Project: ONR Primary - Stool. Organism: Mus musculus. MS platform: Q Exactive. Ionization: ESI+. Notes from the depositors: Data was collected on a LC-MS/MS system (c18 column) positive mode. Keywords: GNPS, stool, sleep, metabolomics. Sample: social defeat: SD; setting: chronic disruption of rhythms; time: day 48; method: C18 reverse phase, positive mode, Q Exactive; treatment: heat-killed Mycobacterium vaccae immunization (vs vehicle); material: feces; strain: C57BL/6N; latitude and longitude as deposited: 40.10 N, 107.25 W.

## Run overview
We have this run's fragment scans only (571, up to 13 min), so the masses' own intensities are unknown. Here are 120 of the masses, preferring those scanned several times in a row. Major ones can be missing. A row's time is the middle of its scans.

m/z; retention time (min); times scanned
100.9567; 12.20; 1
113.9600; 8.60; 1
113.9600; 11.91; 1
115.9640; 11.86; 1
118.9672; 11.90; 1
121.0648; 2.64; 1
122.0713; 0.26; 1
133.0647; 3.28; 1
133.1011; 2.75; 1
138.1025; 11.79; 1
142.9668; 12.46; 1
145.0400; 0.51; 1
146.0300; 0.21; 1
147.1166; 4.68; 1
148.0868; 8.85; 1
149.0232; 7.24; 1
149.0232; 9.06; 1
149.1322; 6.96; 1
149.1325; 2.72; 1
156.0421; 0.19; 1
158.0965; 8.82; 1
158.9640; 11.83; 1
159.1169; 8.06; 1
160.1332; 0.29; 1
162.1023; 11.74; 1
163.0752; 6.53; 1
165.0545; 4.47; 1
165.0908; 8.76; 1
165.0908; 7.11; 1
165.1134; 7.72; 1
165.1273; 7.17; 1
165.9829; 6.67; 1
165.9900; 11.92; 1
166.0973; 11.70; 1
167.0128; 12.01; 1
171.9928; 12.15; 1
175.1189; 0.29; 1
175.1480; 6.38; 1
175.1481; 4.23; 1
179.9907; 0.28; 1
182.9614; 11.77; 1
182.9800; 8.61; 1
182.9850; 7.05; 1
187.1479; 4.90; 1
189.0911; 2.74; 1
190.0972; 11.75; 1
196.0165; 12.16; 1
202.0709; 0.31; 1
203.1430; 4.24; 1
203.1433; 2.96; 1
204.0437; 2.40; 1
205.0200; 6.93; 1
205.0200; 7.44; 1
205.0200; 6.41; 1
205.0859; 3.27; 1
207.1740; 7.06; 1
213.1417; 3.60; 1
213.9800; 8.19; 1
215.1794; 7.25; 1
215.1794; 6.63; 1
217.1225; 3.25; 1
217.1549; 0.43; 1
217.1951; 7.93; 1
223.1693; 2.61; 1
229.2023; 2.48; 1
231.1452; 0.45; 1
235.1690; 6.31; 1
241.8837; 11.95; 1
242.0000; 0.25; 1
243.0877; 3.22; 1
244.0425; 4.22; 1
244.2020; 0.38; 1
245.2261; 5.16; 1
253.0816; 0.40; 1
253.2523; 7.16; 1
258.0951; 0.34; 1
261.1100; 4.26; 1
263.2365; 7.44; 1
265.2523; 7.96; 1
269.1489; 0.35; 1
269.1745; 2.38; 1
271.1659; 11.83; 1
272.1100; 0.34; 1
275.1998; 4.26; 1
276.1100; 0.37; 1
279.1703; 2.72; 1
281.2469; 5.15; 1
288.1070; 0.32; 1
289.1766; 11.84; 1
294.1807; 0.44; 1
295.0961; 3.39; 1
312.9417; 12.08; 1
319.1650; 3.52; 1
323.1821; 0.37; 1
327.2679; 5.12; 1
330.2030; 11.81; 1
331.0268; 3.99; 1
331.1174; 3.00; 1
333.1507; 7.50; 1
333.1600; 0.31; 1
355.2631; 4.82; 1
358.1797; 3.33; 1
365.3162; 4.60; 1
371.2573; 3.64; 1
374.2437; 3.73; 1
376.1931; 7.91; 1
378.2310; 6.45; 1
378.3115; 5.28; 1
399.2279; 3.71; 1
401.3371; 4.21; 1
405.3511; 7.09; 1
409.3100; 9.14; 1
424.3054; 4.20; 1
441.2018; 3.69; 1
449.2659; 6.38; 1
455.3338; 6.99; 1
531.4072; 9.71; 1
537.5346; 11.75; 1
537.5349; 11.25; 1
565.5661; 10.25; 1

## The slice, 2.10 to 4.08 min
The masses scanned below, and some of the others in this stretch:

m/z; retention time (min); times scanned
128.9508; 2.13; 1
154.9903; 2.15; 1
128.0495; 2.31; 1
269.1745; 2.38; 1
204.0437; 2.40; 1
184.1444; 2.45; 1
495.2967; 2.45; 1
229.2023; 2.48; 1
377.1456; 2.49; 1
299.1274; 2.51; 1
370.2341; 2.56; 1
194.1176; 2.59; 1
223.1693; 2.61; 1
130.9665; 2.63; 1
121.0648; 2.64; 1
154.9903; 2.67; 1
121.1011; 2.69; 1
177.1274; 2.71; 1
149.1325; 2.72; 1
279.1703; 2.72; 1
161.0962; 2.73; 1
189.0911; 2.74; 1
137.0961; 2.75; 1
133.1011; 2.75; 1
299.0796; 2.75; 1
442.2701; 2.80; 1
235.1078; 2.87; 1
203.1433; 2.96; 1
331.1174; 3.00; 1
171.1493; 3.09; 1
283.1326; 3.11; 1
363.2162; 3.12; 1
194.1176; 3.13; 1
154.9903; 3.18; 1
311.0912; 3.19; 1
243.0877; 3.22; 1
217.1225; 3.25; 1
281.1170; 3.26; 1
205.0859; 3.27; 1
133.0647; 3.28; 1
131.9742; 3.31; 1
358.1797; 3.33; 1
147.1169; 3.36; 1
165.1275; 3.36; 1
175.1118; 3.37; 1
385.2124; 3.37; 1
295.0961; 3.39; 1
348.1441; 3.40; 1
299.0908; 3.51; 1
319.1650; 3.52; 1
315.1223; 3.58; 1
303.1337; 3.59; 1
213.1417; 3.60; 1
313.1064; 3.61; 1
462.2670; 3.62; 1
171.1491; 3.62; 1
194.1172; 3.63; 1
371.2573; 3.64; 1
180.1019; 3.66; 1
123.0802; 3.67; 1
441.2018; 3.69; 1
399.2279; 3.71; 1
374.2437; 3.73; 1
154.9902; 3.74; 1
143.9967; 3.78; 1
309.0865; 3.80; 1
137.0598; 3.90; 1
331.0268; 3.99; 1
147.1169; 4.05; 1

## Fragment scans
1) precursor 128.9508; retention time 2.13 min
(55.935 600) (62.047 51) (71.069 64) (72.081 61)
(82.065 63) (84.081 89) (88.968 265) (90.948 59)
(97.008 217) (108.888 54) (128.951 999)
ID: Reads as inorganic or metal-containing ion. Confidence 0.80.

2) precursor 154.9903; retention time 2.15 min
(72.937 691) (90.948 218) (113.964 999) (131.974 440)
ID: Reads as inorganic or metal-containing ion. Confidence 0.80.

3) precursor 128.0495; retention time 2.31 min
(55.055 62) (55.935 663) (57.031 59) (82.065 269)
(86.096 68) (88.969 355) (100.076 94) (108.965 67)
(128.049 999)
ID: Best ion formula, uncertain: C9H6N+. This ion alone may not settle the call. Much of the strong signal is not assigned to this ion.

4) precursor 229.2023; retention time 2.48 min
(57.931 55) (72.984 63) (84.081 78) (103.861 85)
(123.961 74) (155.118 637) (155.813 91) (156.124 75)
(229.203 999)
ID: Ion C11H25N4O+, likely [M+H]+ of C11H24N4O; structure open. This scan alone may not settle the call. Confidence 0.86.
Peaks:
  84.081 = C5H10N+
  155.118 = C8H15N2O+
  229.203 = C11H25N4O+ precursor
Chance of each structure for C11H24N4O [M+H]+:
  NCCCNCCCCN1CCCNC1=O (in silico), p=0.14
  N-(3-aminopropyl)-N'-(3-isocyanatopropyl)butane-1,4-diamine, NCCCNCCCCNCCCN=C=O, p=0.03
  something else, p=0.83

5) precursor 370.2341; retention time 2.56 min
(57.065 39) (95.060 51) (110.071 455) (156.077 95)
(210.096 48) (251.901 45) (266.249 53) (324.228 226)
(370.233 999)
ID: Best ion formula, uncertain: C18H32N3O5+. Confidence 0.84. Likely class: Carboxylic acids and derivatives.
Peaks:
  95.060 = C5H7N2+
  110.071 = C5H8N3+
  156.077 = C6H10N3O2+
  266.249 = C17H32NO+
  324.228 = C17H30N3O3+
  370.233 = C18H32N3O5+ precursor

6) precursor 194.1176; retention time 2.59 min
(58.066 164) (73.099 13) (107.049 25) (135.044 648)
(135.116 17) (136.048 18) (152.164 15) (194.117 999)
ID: Tentatively (4-carboxyphenyl)methyl-trimethylazanium, C[N+](C)(C)Cc1ccc(C(=O)O)cc1 (C11H16NO2, [M]+). Confidence 0.58.
Peaks:
  58.066 = C3H8N+
  135.044 = C8H7O2+
  194.117 = C11H16NO2+ precursor
Chance of each structure for C11H16NO2 [M]+:
  (4-carboxyphenyl)methyl-trimethylazanium, C[N+](C)(C)Cc1ccc(C(=O)O)cc1, p=0.58
  (3-carboxyphenyl)methyl-trimethylazanium, C[N+](C)(C)Cc1cccc(C(=O)O)c1, p=0.06
  something else, p=0.36

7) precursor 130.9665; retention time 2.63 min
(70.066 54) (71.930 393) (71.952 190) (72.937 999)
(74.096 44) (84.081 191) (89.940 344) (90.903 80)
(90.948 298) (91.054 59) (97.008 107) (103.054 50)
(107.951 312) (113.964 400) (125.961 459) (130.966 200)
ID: Reads as inorganic or metal-containing ion. Confidence 0.80.

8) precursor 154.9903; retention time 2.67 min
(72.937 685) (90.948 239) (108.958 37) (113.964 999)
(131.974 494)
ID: Reads as inorganic or metal-containing ion. Confidence 0.80.

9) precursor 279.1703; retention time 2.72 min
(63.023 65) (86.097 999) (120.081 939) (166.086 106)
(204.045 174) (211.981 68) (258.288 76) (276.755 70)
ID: [M+H]+ of C15H22N2O3; probably H-Leu-Phe-OH, CC(C)CC(N)C(=O)NC(Cc1ccccc1)C(=O)O or a near isomer. Confidence 0.73. Likely class: Carboxylic acids and derivatives.
Peaks:
  63.023 = C5H3+
  86.097 = C5H12N+
  120.081 = C8H10N+
  166.086 = C9H12NO2+
Chance of each structure for C15H22N2O3 [M+H]+:
  H-Leu-Phe-OH, CC(C)CC(N)C(=O)NC(Cc1ccccc1)C(=O)O, p=0.45
  H-Ile-Phe, CCC(C)C(N)C(=O)NC(Cc1ccccc1)C(=O)O, p=0.06
  something else, p=0.49

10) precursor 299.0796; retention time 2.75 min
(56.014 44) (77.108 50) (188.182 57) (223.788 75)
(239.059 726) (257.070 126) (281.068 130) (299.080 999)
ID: Reads as metal adduct ion. Confidence 0.52.

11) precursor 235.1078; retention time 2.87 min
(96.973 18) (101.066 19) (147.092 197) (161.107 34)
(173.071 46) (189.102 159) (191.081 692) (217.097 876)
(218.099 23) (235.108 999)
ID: Tentatively 4-(2-hydroxyethyl)-6,7-dimethyl-1H-quinoxaline-2,3-dione, Cc1cc2[nH]c(=O)c(=O)n(CCO)c2cc1C (C12H14N2O3, [M+H]+). Confidence 0.56.
Peaks:
  147.092 = C9H11N2+
  173.071 = C10H9N2O+
  189.102 = C11H13N2O+
  191.081 = C10H11N2O2+
  217.097 = C12H13N2O2+
  235.108 = C12H15N2O3+ precursor
Chance of each structure for C12H14N2O3 [M+H]+:
  4-(2-hydroxyethyl)-6,7-dimethyl-1H-quinoxaline-2,3-dione, Cc1cc2[nH]c(=O)c(=O)n(CCO)c2cc1C, p=0.56
  something else, p=0.44

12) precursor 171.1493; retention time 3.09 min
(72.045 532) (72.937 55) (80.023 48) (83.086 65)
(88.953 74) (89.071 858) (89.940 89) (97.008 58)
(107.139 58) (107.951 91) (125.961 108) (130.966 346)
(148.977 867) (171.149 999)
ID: Best ion formula, uncertain: C9H19N2O+.

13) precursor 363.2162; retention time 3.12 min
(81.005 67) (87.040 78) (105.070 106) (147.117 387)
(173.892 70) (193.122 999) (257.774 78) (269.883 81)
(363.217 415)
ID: Ion C21H31O5+, likely [M+H]+ of C21H30O5; structure open. Confidence 0.71.
Peaks:
  105.070 = C8H9+
  147.117 = C11H15+
  193.122 = C12H17O2+
  363.217 = C21H31O5+ precursor

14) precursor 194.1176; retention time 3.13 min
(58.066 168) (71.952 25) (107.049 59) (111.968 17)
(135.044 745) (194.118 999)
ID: Tentatively (4-carboxyphenyl)methyl-trimethylazanium, C[N+](C)(C)Cc1ccc(C(=O)O)cc1 (C11H16NO2, [M]+). Confidence 0.58.
Peaks:
  58.066 = C3H8N+
  107.049 = C7H7O+
  135.044 = C8H7O2+
  194.118 = C11H16NO2+ precursor
Chance of each structure for C11H16NO2 [M]+:
  (4-carboxyphenyl)methyl-trimethylazanium, C[N+](C)(C)Cc1ccc(C(=O)O)cc1, p=0.58
  (3-carboxyphenyl)methyl-trimethylazanium, C[N+](C)(C)Cc1cccc(C(=O)O)c1, p=0.06
  something else, p=0.36

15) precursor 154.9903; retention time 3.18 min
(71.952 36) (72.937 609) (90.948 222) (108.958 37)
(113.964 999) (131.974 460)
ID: Reads as inorganic or metal-containing ion. Confidence 0.80.

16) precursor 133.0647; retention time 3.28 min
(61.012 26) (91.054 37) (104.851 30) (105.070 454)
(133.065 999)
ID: Composition C9H9O+; not identified further. Confidence 1.00.
Peaks:
  91.054 = C7H7+
  105.070 = C8H9+
  133.065 = C9H9O+ precursor

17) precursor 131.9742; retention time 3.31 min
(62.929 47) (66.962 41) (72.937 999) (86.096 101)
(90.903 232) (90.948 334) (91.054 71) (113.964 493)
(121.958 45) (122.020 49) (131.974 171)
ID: Reads as inorganic or metal-containing ion. Confidence 0.80.

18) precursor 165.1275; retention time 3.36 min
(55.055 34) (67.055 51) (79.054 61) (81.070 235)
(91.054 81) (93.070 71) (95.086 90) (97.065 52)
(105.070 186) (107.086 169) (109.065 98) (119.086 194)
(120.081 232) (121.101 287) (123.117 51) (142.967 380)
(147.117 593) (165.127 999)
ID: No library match. No formula scored well. Mass differences fit H2O to 147.117, C2H6O to 119.086, C4H8 to 109.065. Fragments with one fitting formula: 147.117 C11H15+, 123.117 C9H15+, 121.101 C9H13+, 120.081 C8H10N+, 119.086 C9H11+, 109.065 C7H9O+, 107.086 C8H11+, 105.070 C8H9+, 97.065 C6H9O+, 95.086 C7H11+, 93.070 C7H9+, 91.054 C7H7+, 81.070 C6H9+, 79.054 C6H7+, 67.055 C5H7+, 55.055 C4H7+. Commonly read as 120.081 (phenylalanine immonium), though other structures fit.

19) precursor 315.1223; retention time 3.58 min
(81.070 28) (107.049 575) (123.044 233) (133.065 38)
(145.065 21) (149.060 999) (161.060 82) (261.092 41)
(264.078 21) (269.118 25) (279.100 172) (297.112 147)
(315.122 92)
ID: Ion C18H19O5+, likely [M+H]+ of C18H18O5; structure open. Confidence 0.99. Likely class: Furanoid lignans.
Peaks:
  107.049 = C7H7O+
  123.044 = C7H7O2+
  149.060 = C9H9O2+
  161.060 = C10H9O2+
  261.092 = C18H13O2+
  279.100 = C18H15O3+
  297.112 = C18H17O4+
  315.122 = C18H19O5+ precursor
Chance of each structure for C18H18O5 [M+H]+:
  4-Hydroxyenterolactone, O=C1OCC(Cc2cccc(O)c2)C1Cc1ccc(O)c(O)c1, p=0.23
  4'-Hydroxyenterolactone, O=C1OCC(Cc2ccc(O)c(O)c2)C1Cc1cccc(O)c1, p=0.20
  5-Hydroxyenterolactone, O=C1OCC(Cc2cccc(O)c2)C1Cc1cc(O)cc(O)c1, p=0.06
  2'-Hydroxyenterolactone, O=C1OCC(Cc2cccc(O)c2O)C1Cc1cccc(O)c1, p=0.05
  something else, p=0.46

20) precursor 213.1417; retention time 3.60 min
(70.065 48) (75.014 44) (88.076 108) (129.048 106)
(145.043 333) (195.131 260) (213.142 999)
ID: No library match. No formula scored well. Mass differences fit H2O to 195.131. Fragments with one fitting formula: 70.065 C4H8N+.

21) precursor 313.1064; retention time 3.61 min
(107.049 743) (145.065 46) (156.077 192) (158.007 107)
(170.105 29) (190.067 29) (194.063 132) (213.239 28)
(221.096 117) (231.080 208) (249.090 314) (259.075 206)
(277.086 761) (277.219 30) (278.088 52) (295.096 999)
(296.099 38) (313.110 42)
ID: Ion C18H17O5+, likely [M+H]+ of C18H16O5; structure open. Confidence 0.84.
Peaks:
  107.049 = C7H7O+
  145.065 = C10H9O+
  221.096 = C16H13O+
  231.080 = C17H11O+
  249.090 = C17H13O2+
  259.075 = C18H11O2+
  277.086 = C18H13O3+
  295.096 = C18H15O4+
  313.110 = C18H17O5+ precursor

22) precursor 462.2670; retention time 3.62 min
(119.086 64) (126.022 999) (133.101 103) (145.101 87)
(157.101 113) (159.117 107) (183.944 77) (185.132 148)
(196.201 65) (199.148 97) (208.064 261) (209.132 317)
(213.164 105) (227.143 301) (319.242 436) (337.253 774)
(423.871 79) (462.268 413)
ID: Best ion formula, uncertain: C26H40NO4S+. Confidence 0.64.
Peaks:
  119.086 = C9H11+
  126.022 = C2H8NO3S+
  133.101 = C10H13+
  145.101 = C11H13+
  157.101 = C12H13+
  159.117 = C12H15+
  185.132 = C14H17+
  199.148 = C15H19+
  208.064 = C7H14NO4S+
  209.132 = C16H17+
  213.164 = C16H21+
  227.143 = C16H19O+
  319.242 = C24H31+
  337.253 = C24H33O+
  462.268 = C26H40NO4S+ precursor

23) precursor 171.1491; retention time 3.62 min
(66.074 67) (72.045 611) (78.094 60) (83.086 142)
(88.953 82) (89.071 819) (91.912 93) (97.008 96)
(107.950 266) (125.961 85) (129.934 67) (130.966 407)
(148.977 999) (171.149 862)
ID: Best ion formula, uncertain: C9H19N2O+.

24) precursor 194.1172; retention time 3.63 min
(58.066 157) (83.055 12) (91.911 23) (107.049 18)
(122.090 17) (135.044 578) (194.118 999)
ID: Tentatively (4-carboxyphenyl)methyl-trimethylazanium, C[N+](C)(C)Cc1ccc(C(=O)O)cc1 (C11H16NO2, [M]+). Confidence 0.58.
Peaks:
  58.066 = C3H8N+
  135.044 = C8H7O2+
  194.118 = C11H16NO2+ precursor
Chance of each structure for C11H16NO2 [M]+:
  (4-carboxyphenyl)methyl-trimethylazanium, C[N+](C)(C)Cc1ccc(C(=O)O)cc1, p=0.58
  (3-carboxyphenyl)methyl-trimethylazanium, C[N+](C)(C)Cc1cccc(C(=O)O)c1, p=0.06
  something else, p=0.36

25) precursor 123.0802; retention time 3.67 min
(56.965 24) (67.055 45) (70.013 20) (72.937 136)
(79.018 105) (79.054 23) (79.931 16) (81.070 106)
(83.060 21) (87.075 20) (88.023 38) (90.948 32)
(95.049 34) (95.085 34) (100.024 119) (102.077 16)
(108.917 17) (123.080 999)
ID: Ion C8H11O+, likely [M+H]+ of C8H10O; structure open.

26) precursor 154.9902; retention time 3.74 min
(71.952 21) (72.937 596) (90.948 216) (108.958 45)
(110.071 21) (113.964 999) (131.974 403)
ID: Reads as inorganic or metal-containing ion. Confidence 0.80.

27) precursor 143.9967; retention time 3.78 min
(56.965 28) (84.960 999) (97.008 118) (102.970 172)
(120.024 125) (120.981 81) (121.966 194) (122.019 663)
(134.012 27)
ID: Reads as inorganic or metal-containing ion. This scan alone may not settle the call. Confidence 0.78.

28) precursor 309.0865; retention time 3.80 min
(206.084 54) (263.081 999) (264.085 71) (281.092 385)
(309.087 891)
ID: [M+H]+ of C17H12N2O4, probably Flazin, O=C(O)c1cc2c([nH]c3ccccc32)c(-c2ccc(CO)o2)n1. Confidence 0.75.
Peaks:
  263.081 = C16H11N2O2+
  281.092 = C16H13N2O3+
  309.087 = C17H13N2O4+ precursor
Chance of each structure for C17H12N2O4 [M+H]+:
  Flazin, O=C(O)c1cc2c([nH]c3ccccc32)c(-c2ccc(CO)o2)n1, p=0.75
  something else, p=0.25

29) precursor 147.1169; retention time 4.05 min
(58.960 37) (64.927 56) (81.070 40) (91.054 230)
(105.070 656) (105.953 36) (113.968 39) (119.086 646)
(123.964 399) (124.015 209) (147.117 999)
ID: Best ion formula, uncertain: C11H15+. Confidence 0.89.
Peaks:
  81.070 = C6H9+
  91.054 = C7H7+
  105.070 = C8H9+
  119.086 = C9H11+
  147.117 = C11H15+ precursor

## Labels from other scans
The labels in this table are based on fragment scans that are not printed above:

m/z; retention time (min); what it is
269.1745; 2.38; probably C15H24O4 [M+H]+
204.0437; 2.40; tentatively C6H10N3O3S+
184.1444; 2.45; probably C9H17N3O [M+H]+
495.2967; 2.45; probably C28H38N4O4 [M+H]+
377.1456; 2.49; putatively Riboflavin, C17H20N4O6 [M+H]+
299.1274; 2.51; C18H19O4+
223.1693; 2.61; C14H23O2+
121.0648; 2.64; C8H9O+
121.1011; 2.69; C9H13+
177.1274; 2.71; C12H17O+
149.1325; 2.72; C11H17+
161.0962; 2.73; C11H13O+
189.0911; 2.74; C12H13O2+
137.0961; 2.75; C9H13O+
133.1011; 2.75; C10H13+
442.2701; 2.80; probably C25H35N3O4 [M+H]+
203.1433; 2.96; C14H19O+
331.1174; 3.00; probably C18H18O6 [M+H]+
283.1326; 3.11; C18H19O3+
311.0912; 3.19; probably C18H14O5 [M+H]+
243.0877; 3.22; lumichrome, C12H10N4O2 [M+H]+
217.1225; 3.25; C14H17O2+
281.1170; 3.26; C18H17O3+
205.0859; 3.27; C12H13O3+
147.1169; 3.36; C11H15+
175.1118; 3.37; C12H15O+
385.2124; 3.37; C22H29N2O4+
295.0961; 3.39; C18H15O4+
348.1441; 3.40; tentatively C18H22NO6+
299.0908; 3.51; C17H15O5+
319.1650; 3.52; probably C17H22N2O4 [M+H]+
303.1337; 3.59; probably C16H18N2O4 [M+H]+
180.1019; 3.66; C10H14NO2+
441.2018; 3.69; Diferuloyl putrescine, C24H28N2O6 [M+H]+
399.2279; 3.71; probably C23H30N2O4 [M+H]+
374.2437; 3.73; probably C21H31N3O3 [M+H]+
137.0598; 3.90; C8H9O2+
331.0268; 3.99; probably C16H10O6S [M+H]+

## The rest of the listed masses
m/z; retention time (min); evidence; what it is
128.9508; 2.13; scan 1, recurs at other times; probably an inorganic or metal-containing ion (perhaps background, or a peak's tail)
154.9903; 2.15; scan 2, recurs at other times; probably an inorganic or metal-containing ion (perhaps background, or a peak's tail)
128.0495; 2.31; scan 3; tentatively C9H6N+ (the spectrum may be mixed)
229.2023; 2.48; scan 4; probably C11H24N4O [M+H]+
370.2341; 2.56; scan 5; tentatively C18H32N3O5+
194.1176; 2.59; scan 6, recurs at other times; tentatively (4-carboxyphenyl)methyl-trimethylazanium, C11H16NO2 [M]+, usually a lab contaminant (perhaps background, or a peak's tail)
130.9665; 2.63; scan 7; probably an inorganic or metal-containing ion
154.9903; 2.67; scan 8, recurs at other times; probably an inorganic or metal-containing ion (perhaps background, or a peak's tail)
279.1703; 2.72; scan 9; likely H-Leu-Phe-OH or an isomer, C15H22N2O3 [M+H]+
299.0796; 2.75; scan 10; probably a metal adduct ion
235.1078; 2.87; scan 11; tentatively 4-(2-hydroxyethyl)-6,7-dimethyl-1H-quinoxaline-2,3-dione, C12H14N2O3 [M+H]+
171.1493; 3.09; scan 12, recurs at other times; tentatively C9H19N2O+ (perhaps background, or a peak's tail)
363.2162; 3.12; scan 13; probably C21H30O5 [M+H]+
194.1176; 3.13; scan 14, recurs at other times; tentatively (4-carboxyphenyl)methyl-trimethylazanium, C11H16NO2 [M]+, usually a lab contaminant (perhaps background, or a peak's tail)
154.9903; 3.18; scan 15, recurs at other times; probably an inorganic or metal-containing ion (perhaps background, or a peak's tail)
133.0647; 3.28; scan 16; C9H9O+
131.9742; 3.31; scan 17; probably an inorganic or metal-containing ion
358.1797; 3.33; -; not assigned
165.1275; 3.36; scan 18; not assigned
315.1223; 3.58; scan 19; probably C18H18O5 [M+H]+
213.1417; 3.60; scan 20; not assigned
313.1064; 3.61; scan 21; probably C18H16O5 [M+H]+
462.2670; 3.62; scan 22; tentatively C26H40NO4S+
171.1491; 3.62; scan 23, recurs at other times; tentatively C9H19N2O+ (perhaps background, or a peak's tail)
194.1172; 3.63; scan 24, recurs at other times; tentatively (4-carboxyphenyl)methyl-trimethylazanium, C11H16NO2 [M]+, usually a lab contaminant (perhaps background, or a peak's tail)
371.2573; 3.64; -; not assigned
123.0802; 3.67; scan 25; probably C8H10O [M+H]+
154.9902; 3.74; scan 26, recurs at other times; probably an inorganic or metal-containing ion (perhaps background, or a peak's tail)
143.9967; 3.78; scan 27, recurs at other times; probably an inorganic or metal-containing ion (perhaps background, or a peak's tail)
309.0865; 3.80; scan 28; likely Flazin, C17H12N2O4 [M+H]+
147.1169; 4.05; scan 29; tentatively C11H15+